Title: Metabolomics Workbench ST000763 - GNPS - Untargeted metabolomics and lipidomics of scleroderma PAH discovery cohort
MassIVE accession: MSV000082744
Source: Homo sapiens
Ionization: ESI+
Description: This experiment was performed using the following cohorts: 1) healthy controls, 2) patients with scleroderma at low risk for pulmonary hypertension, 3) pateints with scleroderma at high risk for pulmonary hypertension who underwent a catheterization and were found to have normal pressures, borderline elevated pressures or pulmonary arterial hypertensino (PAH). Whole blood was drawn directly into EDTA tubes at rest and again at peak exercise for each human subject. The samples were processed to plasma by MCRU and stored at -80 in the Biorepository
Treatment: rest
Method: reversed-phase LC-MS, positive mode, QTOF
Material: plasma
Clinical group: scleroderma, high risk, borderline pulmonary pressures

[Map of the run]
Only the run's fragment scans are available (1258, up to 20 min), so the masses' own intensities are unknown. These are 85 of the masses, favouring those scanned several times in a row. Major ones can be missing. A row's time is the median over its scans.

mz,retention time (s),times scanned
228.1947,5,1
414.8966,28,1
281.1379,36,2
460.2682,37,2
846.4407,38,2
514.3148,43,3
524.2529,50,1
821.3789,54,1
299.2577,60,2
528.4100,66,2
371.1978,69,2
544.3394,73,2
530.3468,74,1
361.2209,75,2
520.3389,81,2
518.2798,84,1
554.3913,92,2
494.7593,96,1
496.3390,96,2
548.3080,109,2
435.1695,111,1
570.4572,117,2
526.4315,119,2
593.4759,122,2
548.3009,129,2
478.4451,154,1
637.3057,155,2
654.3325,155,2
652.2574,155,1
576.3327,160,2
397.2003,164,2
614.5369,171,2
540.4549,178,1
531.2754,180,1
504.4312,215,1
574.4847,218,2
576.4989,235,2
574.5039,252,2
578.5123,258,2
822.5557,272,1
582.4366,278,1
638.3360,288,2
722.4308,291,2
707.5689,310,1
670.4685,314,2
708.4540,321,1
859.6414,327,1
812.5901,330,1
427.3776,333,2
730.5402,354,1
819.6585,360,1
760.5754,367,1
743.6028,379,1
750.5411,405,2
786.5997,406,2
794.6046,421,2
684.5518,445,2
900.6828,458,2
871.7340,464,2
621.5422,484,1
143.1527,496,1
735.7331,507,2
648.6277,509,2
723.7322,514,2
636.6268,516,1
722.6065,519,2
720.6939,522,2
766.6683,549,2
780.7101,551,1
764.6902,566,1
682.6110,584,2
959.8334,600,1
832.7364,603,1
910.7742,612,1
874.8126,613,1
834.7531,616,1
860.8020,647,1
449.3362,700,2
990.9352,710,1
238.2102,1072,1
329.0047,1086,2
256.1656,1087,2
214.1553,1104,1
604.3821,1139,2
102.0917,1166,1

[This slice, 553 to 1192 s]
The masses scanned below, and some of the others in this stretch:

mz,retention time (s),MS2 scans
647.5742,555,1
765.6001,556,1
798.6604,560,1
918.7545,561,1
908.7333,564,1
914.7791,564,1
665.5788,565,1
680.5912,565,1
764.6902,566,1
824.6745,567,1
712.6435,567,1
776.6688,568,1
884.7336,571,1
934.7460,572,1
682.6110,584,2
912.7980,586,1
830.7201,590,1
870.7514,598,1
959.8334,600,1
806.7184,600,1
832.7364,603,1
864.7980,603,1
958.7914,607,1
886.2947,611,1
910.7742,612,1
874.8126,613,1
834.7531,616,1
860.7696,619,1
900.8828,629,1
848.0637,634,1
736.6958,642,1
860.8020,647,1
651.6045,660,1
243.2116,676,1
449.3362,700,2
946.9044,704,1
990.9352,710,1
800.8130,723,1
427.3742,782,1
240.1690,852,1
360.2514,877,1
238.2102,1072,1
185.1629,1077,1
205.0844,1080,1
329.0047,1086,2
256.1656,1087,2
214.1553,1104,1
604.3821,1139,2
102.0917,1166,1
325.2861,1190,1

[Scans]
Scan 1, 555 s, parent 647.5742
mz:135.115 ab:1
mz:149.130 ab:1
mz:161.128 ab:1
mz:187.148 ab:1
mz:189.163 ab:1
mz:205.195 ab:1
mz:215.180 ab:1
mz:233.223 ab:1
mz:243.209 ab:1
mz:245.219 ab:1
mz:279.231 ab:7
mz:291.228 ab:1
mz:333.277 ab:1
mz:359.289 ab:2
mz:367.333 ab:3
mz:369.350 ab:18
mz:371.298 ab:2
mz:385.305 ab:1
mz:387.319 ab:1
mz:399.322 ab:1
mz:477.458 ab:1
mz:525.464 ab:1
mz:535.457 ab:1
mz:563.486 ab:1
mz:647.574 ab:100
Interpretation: Tentatively the lipid CE 18:3 (C45H74O2, [M+H]+).
Assigned peaks:
  215.180 = C16H23+
  243.209 = C18H27+
  279.231 = C18H31O2+
  333.277 = C22H37O2+
  369.350 = C27H45+
  647.574 = C45H75O2+ precursor

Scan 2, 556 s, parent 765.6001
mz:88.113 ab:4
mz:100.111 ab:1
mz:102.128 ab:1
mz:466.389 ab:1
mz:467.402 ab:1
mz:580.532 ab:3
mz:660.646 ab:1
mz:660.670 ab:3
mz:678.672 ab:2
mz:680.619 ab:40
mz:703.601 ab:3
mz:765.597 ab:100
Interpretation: Ion formula probably C47H82NaO6+. Another ion of the same compound would help confirm this.

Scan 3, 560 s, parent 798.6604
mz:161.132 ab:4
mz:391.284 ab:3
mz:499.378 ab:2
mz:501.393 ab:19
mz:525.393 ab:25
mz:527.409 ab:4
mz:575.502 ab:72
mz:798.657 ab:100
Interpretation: Ion formula probably C50H88NO6+.
Assigned peaks:
  161.132 = C12H17+
  501.393 = C32H53O4+
  525.393 = C34H53O4+
  527.409 = C34H55O4+
  575.502 = C37H67O4+
  798.657 = C50H88NO6+ precursor

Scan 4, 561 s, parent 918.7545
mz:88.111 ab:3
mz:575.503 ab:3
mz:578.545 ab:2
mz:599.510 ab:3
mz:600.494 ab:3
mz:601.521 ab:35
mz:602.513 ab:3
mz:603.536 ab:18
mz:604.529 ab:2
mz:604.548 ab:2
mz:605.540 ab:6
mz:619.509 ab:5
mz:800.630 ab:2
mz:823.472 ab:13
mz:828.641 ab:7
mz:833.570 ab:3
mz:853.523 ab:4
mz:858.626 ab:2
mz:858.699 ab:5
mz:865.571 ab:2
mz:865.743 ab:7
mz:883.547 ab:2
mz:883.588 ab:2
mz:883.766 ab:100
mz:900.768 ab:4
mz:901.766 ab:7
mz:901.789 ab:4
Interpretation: Composition C59H100NO6+; not identified further.

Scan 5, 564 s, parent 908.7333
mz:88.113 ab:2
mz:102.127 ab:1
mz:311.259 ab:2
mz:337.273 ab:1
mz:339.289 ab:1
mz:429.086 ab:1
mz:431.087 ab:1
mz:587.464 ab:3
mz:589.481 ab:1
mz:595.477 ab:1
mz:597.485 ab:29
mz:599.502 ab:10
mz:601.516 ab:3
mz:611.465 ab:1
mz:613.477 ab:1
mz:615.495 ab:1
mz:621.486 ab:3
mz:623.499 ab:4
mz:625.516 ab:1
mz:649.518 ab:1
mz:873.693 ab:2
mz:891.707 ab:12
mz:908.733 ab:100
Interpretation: Ion C57H98NO7+, likely [M+NH4]+ of C57H94O7; structure open. Class: Glycerolipids.
Assigned peaks:
  311.259 = C19H35O3+
  587.464 = C37H63O5+
  597.485 = C39H65O4+
  599.502 = C39H67O4+
  601.516 = C39H69O4+
  621.486 = C41H65O4+
  873.693 = C57H93O6+ (loss of H2O + NH3)
  891.707 = C57H95O7+ (loss of NH3)
  908.733 = C57H98NO7+ precursor

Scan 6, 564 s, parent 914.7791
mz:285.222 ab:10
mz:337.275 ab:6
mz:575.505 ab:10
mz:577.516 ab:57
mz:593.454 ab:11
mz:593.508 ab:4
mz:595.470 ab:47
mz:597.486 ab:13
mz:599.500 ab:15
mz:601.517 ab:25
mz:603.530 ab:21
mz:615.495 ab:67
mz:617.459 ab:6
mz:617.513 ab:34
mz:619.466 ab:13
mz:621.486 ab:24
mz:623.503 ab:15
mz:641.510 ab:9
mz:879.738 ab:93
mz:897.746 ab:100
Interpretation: Composition C57H104NO7+; not identified further.
Assigned peaks:
  285.222 = C20H29O+
  337.275 = C21H37O3+
  575.505 = C37H67O4+
  577.516 = C37H69O4+
  597.486 = C39H65O4+
  599.500 = C39H67O4+
  601.517 = C39H69O4+
  615.495 = C39H67O5+
  617.513 = C39H69O5+
  641.510 = C41H69O5+
  879.738 = C57H99O6+ (loss of H2O + NH3)

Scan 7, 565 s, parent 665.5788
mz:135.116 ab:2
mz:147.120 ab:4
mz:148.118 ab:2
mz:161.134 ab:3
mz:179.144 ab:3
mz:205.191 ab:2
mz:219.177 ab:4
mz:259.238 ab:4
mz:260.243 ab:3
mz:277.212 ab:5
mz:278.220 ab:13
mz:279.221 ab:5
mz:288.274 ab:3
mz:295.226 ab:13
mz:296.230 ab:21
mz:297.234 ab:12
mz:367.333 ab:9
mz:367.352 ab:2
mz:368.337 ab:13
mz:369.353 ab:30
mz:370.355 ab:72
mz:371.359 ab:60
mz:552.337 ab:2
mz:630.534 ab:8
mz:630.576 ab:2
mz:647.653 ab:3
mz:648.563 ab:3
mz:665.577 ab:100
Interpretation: Ion formula probably C45H75O3+. What was isolated is the M+2 isotope of that ion.

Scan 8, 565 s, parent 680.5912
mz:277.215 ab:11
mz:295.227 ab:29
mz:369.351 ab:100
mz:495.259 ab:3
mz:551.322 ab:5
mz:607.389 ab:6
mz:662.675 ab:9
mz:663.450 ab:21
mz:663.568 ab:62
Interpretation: Ion C45H78NO3+, likely [M+NH4]+ of C45H74O3; structure open.
Assigned peaks:
  277.215 = C18H29O2+
  295.227 = C18H31O3+
  369.351 = C27H45+
  663.568 = C45H75O3+ (loss of NH3)

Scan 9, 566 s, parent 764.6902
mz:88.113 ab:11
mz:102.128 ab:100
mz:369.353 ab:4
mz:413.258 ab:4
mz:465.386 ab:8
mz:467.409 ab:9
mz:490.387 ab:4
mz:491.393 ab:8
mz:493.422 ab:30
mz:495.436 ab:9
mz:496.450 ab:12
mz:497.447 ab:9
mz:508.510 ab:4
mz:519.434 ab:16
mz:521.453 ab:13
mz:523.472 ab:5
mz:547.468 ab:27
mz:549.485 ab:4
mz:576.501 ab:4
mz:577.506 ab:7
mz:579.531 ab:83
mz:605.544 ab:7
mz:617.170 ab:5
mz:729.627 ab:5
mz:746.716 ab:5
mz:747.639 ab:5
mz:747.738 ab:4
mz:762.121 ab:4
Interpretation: Fragments with one fitting formula: 102.128 C6H16N+, 88.113 C5H14N+. No formula scored well. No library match.

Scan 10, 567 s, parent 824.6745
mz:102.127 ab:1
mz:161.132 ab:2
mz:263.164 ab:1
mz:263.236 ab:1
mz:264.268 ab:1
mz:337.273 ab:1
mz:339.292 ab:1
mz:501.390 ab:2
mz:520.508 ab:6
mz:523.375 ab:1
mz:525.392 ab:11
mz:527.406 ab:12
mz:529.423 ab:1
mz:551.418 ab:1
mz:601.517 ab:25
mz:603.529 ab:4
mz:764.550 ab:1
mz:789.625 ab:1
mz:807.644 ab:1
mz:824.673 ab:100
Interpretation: Ion formula probably C52H90NO6+.
Assigned peaks:
  161.132 = C12H17+
  264.268 = C18H34N+
  501.390 = C32H53O4+
  520.508 = C34H66NO2+
  523.375 = C34H51O4+
  525.392 = C34H53O4+
  601.517 = C39H69O4+
  824.673 = C52H90NO6+ precursor

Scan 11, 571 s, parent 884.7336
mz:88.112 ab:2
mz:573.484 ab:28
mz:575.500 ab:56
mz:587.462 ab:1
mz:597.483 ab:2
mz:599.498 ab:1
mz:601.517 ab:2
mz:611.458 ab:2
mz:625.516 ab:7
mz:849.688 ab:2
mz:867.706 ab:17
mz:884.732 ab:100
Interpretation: Ion formula probably C55H98NO7+.
Assigned peaks:
  573.484 = C37H65O4+
  575.500 = C37H67O4+
  625.516 = C41H69O4+
  867.706 = C55H95O7+ (loss of NH3)
  884.732 = C55H98NO7+ precursor

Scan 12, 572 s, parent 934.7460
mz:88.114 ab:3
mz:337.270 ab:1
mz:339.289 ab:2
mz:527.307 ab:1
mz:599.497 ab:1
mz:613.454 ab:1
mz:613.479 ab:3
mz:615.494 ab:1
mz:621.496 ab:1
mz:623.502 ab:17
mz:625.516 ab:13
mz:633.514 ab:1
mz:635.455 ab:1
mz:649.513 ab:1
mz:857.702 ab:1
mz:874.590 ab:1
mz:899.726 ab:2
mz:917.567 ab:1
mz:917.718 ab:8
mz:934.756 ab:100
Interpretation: Ion C59H100NO7+, likely [M+NH4]+ of C59H96O7; structure open. Class: Glycerolipids.
Assigned peaks:
  339.289 = C21H39O3+
  613.479 = C39H65O5+
  623.502 = C41H67O4+
  625.516 = C41H69O4+
  857.702 = C57H93O5+ (loss of C2H7NO2)
  917.718 = C59H97O7+ (loss of NH3)
  934.756 = C59H100NO7+ precursor

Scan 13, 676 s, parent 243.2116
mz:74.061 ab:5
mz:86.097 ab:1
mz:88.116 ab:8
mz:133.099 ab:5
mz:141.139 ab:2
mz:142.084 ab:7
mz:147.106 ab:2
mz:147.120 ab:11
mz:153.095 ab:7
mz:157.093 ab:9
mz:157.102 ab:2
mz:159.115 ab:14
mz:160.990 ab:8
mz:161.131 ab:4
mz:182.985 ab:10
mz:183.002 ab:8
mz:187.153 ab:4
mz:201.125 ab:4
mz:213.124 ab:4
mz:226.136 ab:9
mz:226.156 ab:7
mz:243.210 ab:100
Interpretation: Fragments with one fitting formula: 157.102 C12H13+. No formula scored well. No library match.

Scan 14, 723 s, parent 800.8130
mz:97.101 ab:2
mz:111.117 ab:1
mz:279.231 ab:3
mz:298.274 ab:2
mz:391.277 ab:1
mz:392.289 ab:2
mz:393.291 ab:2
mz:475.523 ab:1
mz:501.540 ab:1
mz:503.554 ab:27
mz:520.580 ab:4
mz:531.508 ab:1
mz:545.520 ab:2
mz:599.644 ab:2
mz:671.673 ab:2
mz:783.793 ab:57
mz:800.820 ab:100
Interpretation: Ion formula probably C54H106NO2+.
Assigned peaks:
  279.231 = C18H31O2+
  503.554 = C36H71+
  520.580 = C36H74N+
  671.673 = C46H87O2+
  783.793 = C54H103O2+ (loss of NH3)
  800.820 = C54H106NO2+ precursor

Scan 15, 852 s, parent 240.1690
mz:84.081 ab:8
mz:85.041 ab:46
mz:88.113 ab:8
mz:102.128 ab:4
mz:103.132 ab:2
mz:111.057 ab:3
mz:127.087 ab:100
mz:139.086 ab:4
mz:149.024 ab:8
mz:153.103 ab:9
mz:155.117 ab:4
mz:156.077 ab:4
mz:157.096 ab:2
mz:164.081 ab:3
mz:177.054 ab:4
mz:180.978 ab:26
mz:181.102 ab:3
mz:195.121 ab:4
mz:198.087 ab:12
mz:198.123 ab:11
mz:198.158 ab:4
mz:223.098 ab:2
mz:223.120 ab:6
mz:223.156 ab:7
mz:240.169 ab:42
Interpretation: Losses from the precursor: C3H6 to 198.123. Fragments with one fitting formula: 84.081 C5H10N+. Tentative formulas, best first: C12H22N3O2+, score 0.08. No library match.

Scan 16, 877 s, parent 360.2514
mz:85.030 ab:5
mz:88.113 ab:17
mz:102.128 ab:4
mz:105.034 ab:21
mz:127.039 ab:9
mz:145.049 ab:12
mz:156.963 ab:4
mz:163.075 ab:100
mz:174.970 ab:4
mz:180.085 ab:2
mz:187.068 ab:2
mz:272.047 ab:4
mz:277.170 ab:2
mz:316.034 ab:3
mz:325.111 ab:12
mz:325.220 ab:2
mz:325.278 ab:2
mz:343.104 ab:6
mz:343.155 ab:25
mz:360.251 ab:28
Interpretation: Fragments with one fitting formula: 88.113 C5H14N+. Tentative formulas, best first: C22H34NO3+, score 0.40. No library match.

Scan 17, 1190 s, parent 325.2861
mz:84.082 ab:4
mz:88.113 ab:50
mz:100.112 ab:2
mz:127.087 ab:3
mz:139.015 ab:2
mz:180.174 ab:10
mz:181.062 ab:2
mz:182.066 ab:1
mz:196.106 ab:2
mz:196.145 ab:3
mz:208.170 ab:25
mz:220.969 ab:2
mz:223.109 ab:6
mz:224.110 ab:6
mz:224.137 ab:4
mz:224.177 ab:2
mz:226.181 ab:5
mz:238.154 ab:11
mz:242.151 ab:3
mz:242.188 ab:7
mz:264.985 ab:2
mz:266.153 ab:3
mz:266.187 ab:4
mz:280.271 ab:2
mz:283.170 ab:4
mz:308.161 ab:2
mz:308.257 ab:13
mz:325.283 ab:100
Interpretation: Ion C19H37N2O2+, likely [M+H]+ of C19H36N2O2; structure open.
Assigned peaks:
  88.113 = C5H14N+
  127.087 = C6H11N2O+
  180.174 = C12H22N+
  208.170 = C13H22NO+
  226.181 = C13H24NO2+ (loss of C6H13N)
  308.257 = C19H34NO2+ (loss of NH3)
  325.283 = C19H37N2O2+ precursor
Candidates for C19H36N2O2 [M+H]+, with the chance of each:
  O=C1CCCCCCCCCCCC(=O)NCCCCCCN1 (in silico) (20%)
  none of these (80%)

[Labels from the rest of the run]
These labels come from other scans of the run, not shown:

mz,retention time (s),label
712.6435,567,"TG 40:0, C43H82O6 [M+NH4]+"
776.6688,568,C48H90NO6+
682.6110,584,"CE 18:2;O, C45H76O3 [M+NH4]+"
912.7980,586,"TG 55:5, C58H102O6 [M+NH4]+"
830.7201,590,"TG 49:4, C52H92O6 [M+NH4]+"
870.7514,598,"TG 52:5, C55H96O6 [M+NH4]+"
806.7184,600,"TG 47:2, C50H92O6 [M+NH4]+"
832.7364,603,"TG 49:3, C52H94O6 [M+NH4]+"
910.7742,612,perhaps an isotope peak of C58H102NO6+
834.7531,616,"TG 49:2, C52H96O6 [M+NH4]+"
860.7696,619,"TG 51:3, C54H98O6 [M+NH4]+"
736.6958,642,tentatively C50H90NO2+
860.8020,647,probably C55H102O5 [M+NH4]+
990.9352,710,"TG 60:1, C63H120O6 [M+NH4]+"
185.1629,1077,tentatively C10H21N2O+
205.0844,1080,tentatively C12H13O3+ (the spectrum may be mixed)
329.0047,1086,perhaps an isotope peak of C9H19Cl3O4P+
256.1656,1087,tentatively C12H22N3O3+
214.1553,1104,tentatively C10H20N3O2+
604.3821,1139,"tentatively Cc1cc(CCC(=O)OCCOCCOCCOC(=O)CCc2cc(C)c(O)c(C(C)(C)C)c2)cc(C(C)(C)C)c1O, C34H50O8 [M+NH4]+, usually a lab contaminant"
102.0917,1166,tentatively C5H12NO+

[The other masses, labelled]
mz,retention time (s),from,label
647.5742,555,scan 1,"tentatively CE 18:3, C45H74O2 [M+H]+"
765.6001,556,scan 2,tentatively C47H82NaO6+
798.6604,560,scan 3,tentatively C50H88NO6+
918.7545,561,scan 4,probably C59H100NO6+
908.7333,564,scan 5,probably C57H94O7 [M+NH4]+
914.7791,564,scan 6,C57H104NO7+
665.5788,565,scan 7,perhaps an isotope peak of C45H75O3+
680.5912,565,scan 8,probably C45H74O3 [M+NH4]+
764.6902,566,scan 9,not assigned
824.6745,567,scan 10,tentatively C52H90NO6+
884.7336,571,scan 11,tentatively C55H98NO7+
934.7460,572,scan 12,probably C59H96O7 [M+NH4]+
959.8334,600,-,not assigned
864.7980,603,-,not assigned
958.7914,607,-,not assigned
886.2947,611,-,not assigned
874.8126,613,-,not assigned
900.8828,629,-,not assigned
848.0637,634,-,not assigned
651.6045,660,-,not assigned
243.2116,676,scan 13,not assigned
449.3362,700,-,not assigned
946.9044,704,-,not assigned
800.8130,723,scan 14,tentatively C54H106NO2+
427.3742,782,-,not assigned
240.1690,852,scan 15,not assigned
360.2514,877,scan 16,not assigned
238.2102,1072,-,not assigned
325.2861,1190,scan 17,probably C19H36N2O2 [M+H]+